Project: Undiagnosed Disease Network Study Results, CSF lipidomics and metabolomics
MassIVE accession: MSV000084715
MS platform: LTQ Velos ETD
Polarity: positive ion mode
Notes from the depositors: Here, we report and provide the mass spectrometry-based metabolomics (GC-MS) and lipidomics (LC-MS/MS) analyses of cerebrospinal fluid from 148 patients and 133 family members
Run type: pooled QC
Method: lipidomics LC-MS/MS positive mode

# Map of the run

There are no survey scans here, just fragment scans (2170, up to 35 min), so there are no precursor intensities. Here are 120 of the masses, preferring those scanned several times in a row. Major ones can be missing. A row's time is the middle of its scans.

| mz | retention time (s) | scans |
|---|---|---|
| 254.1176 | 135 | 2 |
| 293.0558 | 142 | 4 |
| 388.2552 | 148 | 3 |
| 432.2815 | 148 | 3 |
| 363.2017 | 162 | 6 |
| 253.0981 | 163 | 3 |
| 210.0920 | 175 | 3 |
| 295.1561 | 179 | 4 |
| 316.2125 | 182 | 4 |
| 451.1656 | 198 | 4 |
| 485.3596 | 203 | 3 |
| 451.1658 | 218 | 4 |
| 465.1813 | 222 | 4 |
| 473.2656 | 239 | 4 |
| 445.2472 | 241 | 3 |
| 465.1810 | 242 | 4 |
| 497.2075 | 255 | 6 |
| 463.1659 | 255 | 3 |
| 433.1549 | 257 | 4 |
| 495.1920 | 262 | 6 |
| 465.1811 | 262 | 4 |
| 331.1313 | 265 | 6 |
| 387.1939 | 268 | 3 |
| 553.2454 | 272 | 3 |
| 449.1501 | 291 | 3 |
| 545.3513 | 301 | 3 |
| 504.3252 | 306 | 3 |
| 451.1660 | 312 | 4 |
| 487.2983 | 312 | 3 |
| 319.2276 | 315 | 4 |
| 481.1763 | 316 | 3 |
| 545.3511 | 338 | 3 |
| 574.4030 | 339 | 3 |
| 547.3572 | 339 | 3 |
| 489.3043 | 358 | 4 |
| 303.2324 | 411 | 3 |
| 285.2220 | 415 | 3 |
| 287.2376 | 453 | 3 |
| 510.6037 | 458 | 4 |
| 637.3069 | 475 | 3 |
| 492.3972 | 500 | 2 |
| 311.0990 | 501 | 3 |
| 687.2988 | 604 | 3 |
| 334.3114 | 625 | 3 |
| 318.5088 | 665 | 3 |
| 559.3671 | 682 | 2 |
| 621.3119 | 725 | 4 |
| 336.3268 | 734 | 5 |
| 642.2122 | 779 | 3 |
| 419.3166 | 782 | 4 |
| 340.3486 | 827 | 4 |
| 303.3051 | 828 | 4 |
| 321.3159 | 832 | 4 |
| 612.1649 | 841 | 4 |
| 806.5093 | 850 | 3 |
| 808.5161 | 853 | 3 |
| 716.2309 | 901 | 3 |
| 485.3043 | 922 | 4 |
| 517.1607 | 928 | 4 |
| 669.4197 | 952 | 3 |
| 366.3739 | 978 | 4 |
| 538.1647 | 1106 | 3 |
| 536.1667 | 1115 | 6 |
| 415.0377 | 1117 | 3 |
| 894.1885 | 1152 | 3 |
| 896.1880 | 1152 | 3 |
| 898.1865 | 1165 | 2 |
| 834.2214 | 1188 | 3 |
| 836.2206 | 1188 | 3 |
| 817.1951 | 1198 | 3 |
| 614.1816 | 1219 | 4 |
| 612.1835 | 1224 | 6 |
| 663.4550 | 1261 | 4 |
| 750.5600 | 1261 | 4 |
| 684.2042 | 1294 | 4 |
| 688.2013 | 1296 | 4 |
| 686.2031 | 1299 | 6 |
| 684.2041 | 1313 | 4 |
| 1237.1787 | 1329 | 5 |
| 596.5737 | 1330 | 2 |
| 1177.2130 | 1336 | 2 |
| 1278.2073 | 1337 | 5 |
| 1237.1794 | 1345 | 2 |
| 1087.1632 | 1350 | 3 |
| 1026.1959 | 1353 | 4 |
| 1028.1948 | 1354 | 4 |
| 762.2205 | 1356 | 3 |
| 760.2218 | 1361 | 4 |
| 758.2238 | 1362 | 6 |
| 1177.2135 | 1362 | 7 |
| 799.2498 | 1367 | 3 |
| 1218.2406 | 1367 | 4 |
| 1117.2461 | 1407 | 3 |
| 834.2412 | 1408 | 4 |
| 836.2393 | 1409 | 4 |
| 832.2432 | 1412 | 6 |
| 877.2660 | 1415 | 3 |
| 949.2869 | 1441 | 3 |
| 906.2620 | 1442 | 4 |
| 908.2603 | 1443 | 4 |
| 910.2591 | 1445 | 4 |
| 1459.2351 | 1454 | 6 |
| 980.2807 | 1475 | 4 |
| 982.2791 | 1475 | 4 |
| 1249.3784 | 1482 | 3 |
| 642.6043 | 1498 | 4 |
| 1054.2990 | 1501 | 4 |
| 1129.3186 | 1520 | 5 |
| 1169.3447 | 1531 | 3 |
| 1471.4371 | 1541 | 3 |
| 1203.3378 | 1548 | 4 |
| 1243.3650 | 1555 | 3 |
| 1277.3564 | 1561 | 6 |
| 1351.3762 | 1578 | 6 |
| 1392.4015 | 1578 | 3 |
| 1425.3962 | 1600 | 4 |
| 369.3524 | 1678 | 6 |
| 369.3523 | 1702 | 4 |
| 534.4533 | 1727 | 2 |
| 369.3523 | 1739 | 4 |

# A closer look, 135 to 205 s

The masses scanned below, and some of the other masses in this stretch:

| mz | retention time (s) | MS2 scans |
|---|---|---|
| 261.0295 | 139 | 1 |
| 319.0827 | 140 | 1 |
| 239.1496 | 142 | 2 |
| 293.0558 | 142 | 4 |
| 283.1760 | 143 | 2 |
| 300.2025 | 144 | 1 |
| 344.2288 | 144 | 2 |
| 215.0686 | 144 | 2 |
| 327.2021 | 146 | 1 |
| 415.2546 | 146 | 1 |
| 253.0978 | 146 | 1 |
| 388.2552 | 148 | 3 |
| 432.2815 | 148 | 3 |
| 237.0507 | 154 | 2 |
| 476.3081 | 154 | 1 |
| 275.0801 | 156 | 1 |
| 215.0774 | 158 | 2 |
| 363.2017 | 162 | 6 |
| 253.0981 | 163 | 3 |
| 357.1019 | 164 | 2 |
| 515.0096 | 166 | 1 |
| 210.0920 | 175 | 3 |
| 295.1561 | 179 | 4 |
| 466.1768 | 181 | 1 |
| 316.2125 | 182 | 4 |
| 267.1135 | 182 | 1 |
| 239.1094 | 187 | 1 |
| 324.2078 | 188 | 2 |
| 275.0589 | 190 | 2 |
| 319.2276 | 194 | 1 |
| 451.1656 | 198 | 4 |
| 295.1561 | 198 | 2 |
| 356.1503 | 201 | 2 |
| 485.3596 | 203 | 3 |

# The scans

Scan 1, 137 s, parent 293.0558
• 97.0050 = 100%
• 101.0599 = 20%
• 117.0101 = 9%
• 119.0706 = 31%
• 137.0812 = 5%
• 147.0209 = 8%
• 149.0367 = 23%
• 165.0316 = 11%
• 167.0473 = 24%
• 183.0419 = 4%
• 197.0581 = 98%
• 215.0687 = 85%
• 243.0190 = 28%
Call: Candidate ion formulas, none certain: C7H19O8P2+, score 0.46; C12H15NaO5P+, score 0.18. By mass alone: 119.0706 C5H11O3+, 101.0599 C5H9O2+.

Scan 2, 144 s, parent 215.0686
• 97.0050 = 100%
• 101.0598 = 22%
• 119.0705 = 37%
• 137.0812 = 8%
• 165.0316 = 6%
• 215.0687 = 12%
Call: Ion formula probably C6H16O6P+. Class: Organic phosphonic acids and derivatives.
Fragment ions:
- 97.0050 CH6O3P+
- 101.0598 C5H9O2+
- 119.0705 C5H11O3+ (loss of CH5O3P)
- 165.0316 C5H10O4P+
- 215.0687 C6H16O6P+ precursor

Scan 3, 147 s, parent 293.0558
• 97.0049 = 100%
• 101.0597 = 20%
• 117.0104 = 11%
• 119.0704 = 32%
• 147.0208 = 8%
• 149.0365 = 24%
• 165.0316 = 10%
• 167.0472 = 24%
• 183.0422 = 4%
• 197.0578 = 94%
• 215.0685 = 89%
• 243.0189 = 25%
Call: Ion formula probably C7H19O8P2+. Another ion of the same compound would help confirm this.
Fragment ions:
- 97.0049 CH6O3P+
- 101.0597 C5H9O2+
- 119.0704 C5H11O3+
- 147.0208 C5H8O3P+
- 149.0365 C5H10O3P+
- 165.0316 C5H10O4P+
- 167.0472 C5H12O4P+
- 183.0422 C5H12O5P+
- 197.0578 C6H14O5P+ (loss of CH5O3P)
- 243.0189 C6H13O6P2+

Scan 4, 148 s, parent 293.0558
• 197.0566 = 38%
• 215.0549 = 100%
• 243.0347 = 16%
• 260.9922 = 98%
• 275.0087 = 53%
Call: Ion formula probably C7H19O8P2+. Another ion of the same compound would help confirm this. Much of the strong signal is not assigned to this ion.

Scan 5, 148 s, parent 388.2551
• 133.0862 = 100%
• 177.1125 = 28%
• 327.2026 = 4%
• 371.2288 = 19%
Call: Best structure, with high confidence: Octaethylene glycol, OCCOCCOCCOCCOCCOCCOCCOCCO (C16H34O9, [M+NH4]+). Class: Organooxygen compounds.
Fragment ions:
- 133.0862 C6H13O3+
- 177.1125 C8H17O4+
- 327.2026 C14H31O8+ (loss of C2H7NO)
- 371.2288 C16H35O9+ (loss of NH3)
Chance of each structure for C16H34O9 [M+NH4]+:
- 0.92 Octaethylene glycol, OCCOCCOCCOCCOCCOCCOCCOCCO
- 0.08 none of these

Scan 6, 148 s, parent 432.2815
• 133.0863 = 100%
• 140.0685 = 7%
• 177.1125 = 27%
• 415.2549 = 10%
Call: Best structure, with high confidence: Nonaethylene glycol, OCCOCCOCCOCCOCCOCCOCCOCCOCCO (C18H38O10, [M+NH4]+).
Fragment ions:
- 133.0863 C6H13O3+
- 177.1125 C8H17O4+
- 415.2549 C18H39O10+ (loss of NH3)
Chance of each structure for C18H38O10 [M+NH4]+:
- 0.92 Nonaethylene glycol, OCCOCCOCCOCCOCCOCCOCCOCCOCCO
- 0.08 none of these

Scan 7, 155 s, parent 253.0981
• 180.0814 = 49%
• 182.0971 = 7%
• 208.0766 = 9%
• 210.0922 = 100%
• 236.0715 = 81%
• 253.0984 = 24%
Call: Likely formula C15H12N2O2 ([M+H]+, ion C15H13N2O2+).
Fragment ions:
- 180.0814 C13H10N+ (loss of C2H3NO2)
- 182.0971 C13H12N+ (loss of C2HNO2)
- 208.0766 C14H10NO+ (loss of CH3NO)
- 210.0922 C14H12NO+ (loss of HNCO)
- 236.0715 C15H10NO2+ (loss of NH3)
- 253.0984 C15H13N2O2+ precursor

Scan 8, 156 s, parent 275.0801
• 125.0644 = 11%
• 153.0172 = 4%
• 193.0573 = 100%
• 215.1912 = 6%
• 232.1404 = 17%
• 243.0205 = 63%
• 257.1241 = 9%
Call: Composition C15H12N2NaO2+; not identified further. Another ion of the same compound would help confirm this.

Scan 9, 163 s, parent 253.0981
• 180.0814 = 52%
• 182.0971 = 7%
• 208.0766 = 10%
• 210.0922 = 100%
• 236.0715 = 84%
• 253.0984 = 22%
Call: Likely formula C15H12N2O2 ([M+H]+, ion C15H13N2O2+).
Fragment ions:
- 180.0814 C13H10N+ (loss of C2H3NO2)
- 182.0971 C13H12N+ (loss of C2HNO2)
- 208.0766 C14H10NO+ (loss of CH3NO)
- 210.0922 C14H12NO+ (loss of HNCO)
- 236.0715 C15H10NO2+ (loss of NH3)
- 253.0984 C15H13N2O2+ precursor

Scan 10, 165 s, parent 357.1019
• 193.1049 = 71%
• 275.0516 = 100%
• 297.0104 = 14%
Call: Candidate ion formulas, none certain: C17H17N4O3S+, score 0.15.

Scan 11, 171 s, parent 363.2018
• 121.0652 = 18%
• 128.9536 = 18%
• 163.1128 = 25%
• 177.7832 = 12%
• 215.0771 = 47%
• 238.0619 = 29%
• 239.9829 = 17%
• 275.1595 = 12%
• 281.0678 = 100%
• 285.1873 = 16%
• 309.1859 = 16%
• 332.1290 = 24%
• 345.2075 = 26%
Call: By mass alone: 163.1128 C11H15O+, 121.0652 C8H9O+.

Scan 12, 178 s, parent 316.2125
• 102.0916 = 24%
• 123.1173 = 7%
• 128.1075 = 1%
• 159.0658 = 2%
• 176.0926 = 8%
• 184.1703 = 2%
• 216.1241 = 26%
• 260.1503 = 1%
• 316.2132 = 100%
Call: [M+H]+ of C16H29NO5; best candidate, uncertain: COC(=O)CCC(=O)OCCN1C(C)(C)CC(O)CC1(C)C. Class: Fatty Acyls.
Fragment ions:
- 102.0916 C5H12NO+
- 123.1173 C9H15+
- 128.1075 C7H14NO+
- 159.0658 C7H11O4+
- 176.0926 C7H14NO4+
- 184.1703 C11H22NO+
- 216.1241 C10H18NO4+
- 260.1503 C12H22NO5+ (loss of C4H8)
- 316.2132 C16H30NO5+ precursor
Chance of each structure for C16H29NO5 [M+H]+:
- 0.62 COC(=O)CCC(=O)OCCN1C(C)(C)CC(O)CC1(C)C
- 0.07 C=C(CC(=O)OC)OOCCN1C(C)(C)CC(O)CC1(C)C
- 0.05 COC(=O)CCC(=O)OCCN1C(C)(C)CCC(O)C1(C)C
- 0.26 none of these

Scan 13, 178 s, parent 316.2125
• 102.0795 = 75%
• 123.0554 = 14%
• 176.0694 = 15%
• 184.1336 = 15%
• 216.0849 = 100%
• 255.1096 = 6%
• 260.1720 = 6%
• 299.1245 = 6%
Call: Composition C16H30NO5+; not identified further. This scan alone may not settle the call.

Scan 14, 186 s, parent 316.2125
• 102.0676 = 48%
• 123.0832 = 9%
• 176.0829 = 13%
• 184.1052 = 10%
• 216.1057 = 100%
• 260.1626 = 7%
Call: Composition C16H30NO5+; not identified further. This scan alone may not settle the call.

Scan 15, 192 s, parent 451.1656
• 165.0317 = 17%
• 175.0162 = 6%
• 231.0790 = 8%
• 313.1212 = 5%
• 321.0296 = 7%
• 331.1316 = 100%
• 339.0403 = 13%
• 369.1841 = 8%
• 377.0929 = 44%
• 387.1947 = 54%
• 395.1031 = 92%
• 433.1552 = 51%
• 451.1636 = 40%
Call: Candidate ion formulas, none certain: C19H33O8P2+, score 0.79; C24H29NaO5P+, score 0.11. The first would be C19H32O8P2 as [M+H]+. Under C19H33O8P2+: peaks explained: 433.1552 C19H31O7P2+, 395.1031 C15H25O8P2+, 377.0929 C15H23O7P2+, 369.1841 C19H30O5P+, 339.0403 C11H17O8P2+, 321.0296 C11H15O7P2+, 313.1212 C15H22O5P+, 231.0790 C10H16O4P+, 175.0162 C6H8O4P+, 165.0317 C5H10O4P+. Precursor loses H2O to 433.1552, C4H8 to 395.1031.

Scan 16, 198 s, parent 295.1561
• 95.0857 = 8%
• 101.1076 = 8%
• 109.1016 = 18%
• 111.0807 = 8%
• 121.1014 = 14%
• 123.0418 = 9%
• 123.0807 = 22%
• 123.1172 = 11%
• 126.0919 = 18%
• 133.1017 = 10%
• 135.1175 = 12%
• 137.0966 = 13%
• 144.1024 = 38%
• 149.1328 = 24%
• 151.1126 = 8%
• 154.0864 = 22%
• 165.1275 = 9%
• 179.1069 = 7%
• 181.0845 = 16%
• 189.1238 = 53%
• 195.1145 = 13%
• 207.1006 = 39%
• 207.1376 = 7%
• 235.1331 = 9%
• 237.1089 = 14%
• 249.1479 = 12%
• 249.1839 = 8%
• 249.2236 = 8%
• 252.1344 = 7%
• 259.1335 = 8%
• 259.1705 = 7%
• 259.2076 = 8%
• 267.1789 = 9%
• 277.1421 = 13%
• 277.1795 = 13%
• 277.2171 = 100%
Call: By mass alone: 165.1275 C11H17O+, 151.1126 C10H15O+, 149.1328 C11H17+, 137.0966 C9H13O+, 135.1175 C10H15+, 133.1017 C10H13+, 126.0919 C7H12NO+, 123.1172 C9H15+, 123.0807 C8H11O+, 121.1014 C9H13+, 111.0807 C7H11O+, 109.1016 C8H13+, 101.1076 C5H13N2+, 95.0857 C7H11+.

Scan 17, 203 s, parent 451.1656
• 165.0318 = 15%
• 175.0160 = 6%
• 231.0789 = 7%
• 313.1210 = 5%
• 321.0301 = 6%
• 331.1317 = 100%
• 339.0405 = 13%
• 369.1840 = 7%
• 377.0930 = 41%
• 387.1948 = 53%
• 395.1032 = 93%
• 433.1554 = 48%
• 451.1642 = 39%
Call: Candidate ion formulas, none certain: C19H33O8P2+, score 0.81; C24H29NaO5P+, score 0.14. The first would be C19H32O8P2 as [M+H]+. Under C19H33O8P2+: assigned ions: 433.1554 C19H31O7P2+, 395.1032 C15H25O8P2+, 377.0930 C15H23O7P2+, 369.1840 C19H30O5P+, 339.0405 C11H17O8P2+, 321.0301 C11H15O7P2+, 313.1210 C15H22O5P+, 231.0789 C10H16O4P+, 175.0160 C6H8O4P+, 165.0318 C5H10O4P+. Precursor loses H2O to 433.1554, C4H8 to 395.1032.

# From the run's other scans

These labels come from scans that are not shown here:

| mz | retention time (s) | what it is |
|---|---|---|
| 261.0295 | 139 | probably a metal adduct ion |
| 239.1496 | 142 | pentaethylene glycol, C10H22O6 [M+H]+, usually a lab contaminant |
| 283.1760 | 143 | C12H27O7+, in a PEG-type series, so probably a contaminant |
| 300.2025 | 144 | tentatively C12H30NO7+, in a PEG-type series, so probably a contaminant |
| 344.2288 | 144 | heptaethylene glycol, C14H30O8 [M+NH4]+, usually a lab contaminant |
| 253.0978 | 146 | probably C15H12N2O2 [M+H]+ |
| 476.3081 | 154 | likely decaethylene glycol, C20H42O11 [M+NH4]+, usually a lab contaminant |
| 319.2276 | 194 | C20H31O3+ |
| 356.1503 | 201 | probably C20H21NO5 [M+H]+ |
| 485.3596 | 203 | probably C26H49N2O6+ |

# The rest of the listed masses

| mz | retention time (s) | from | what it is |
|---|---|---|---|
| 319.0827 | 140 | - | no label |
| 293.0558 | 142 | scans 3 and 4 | tentatively C7H19O8P2+ |
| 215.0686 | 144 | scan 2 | tentatively C6H16O6P+ |
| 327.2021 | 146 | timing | probably [M+H]+ of the molecule that gives 344.2288 (heptaethylene glycol), usually a lab contaminant |
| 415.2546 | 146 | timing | probably [M+H]+ of the molecule that gives 432.2815 (Nonaethylene glycol), usually a lab contaminant |
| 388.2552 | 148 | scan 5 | Octaethylene glycol, C16H34O9 [M+NH4]+, usually a lab contaminant |
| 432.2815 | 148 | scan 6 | Nonaethylene glycol, C18H38O10 [M+NH4]+, usually a lab contaminant |
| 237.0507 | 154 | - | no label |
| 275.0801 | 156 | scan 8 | probably C15H12N2NaO2+ |
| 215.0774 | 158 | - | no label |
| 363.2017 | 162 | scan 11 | no label |
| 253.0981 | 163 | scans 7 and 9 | probably C15H12N2O2 [M+H]+ |
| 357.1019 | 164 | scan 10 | no label |
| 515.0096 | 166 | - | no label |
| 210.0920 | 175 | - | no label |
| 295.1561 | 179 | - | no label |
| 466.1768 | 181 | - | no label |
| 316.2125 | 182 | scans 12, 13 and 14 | tentatively COC(=O)CCC(=O)OCCN1C(C)(C)CC(O)CC1(C)C, C16H29NO5 [M+H]+, usually a lab contaminant |
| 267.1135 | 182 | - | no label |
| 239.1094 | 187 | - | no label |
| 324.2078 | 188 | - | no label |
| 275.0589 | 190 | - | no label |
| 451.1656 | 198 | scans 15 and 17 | no label |
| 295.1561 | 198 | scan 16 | no label |

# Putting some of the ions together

- At 144 s, 2 masses probably come from one molecule, heptaethylene glycol (C14H30O8), usually a lab contaminant: 344.2288 [M+NH4]+ and 327.2021 [M+H]+.
- At 148 s, 2 masses probably come from one molecule, Nonaethylene glycol (C18H38O10), usually a lab contaminant: 432.2815 [M+NH4]+ and 415.2546 [M+H]+.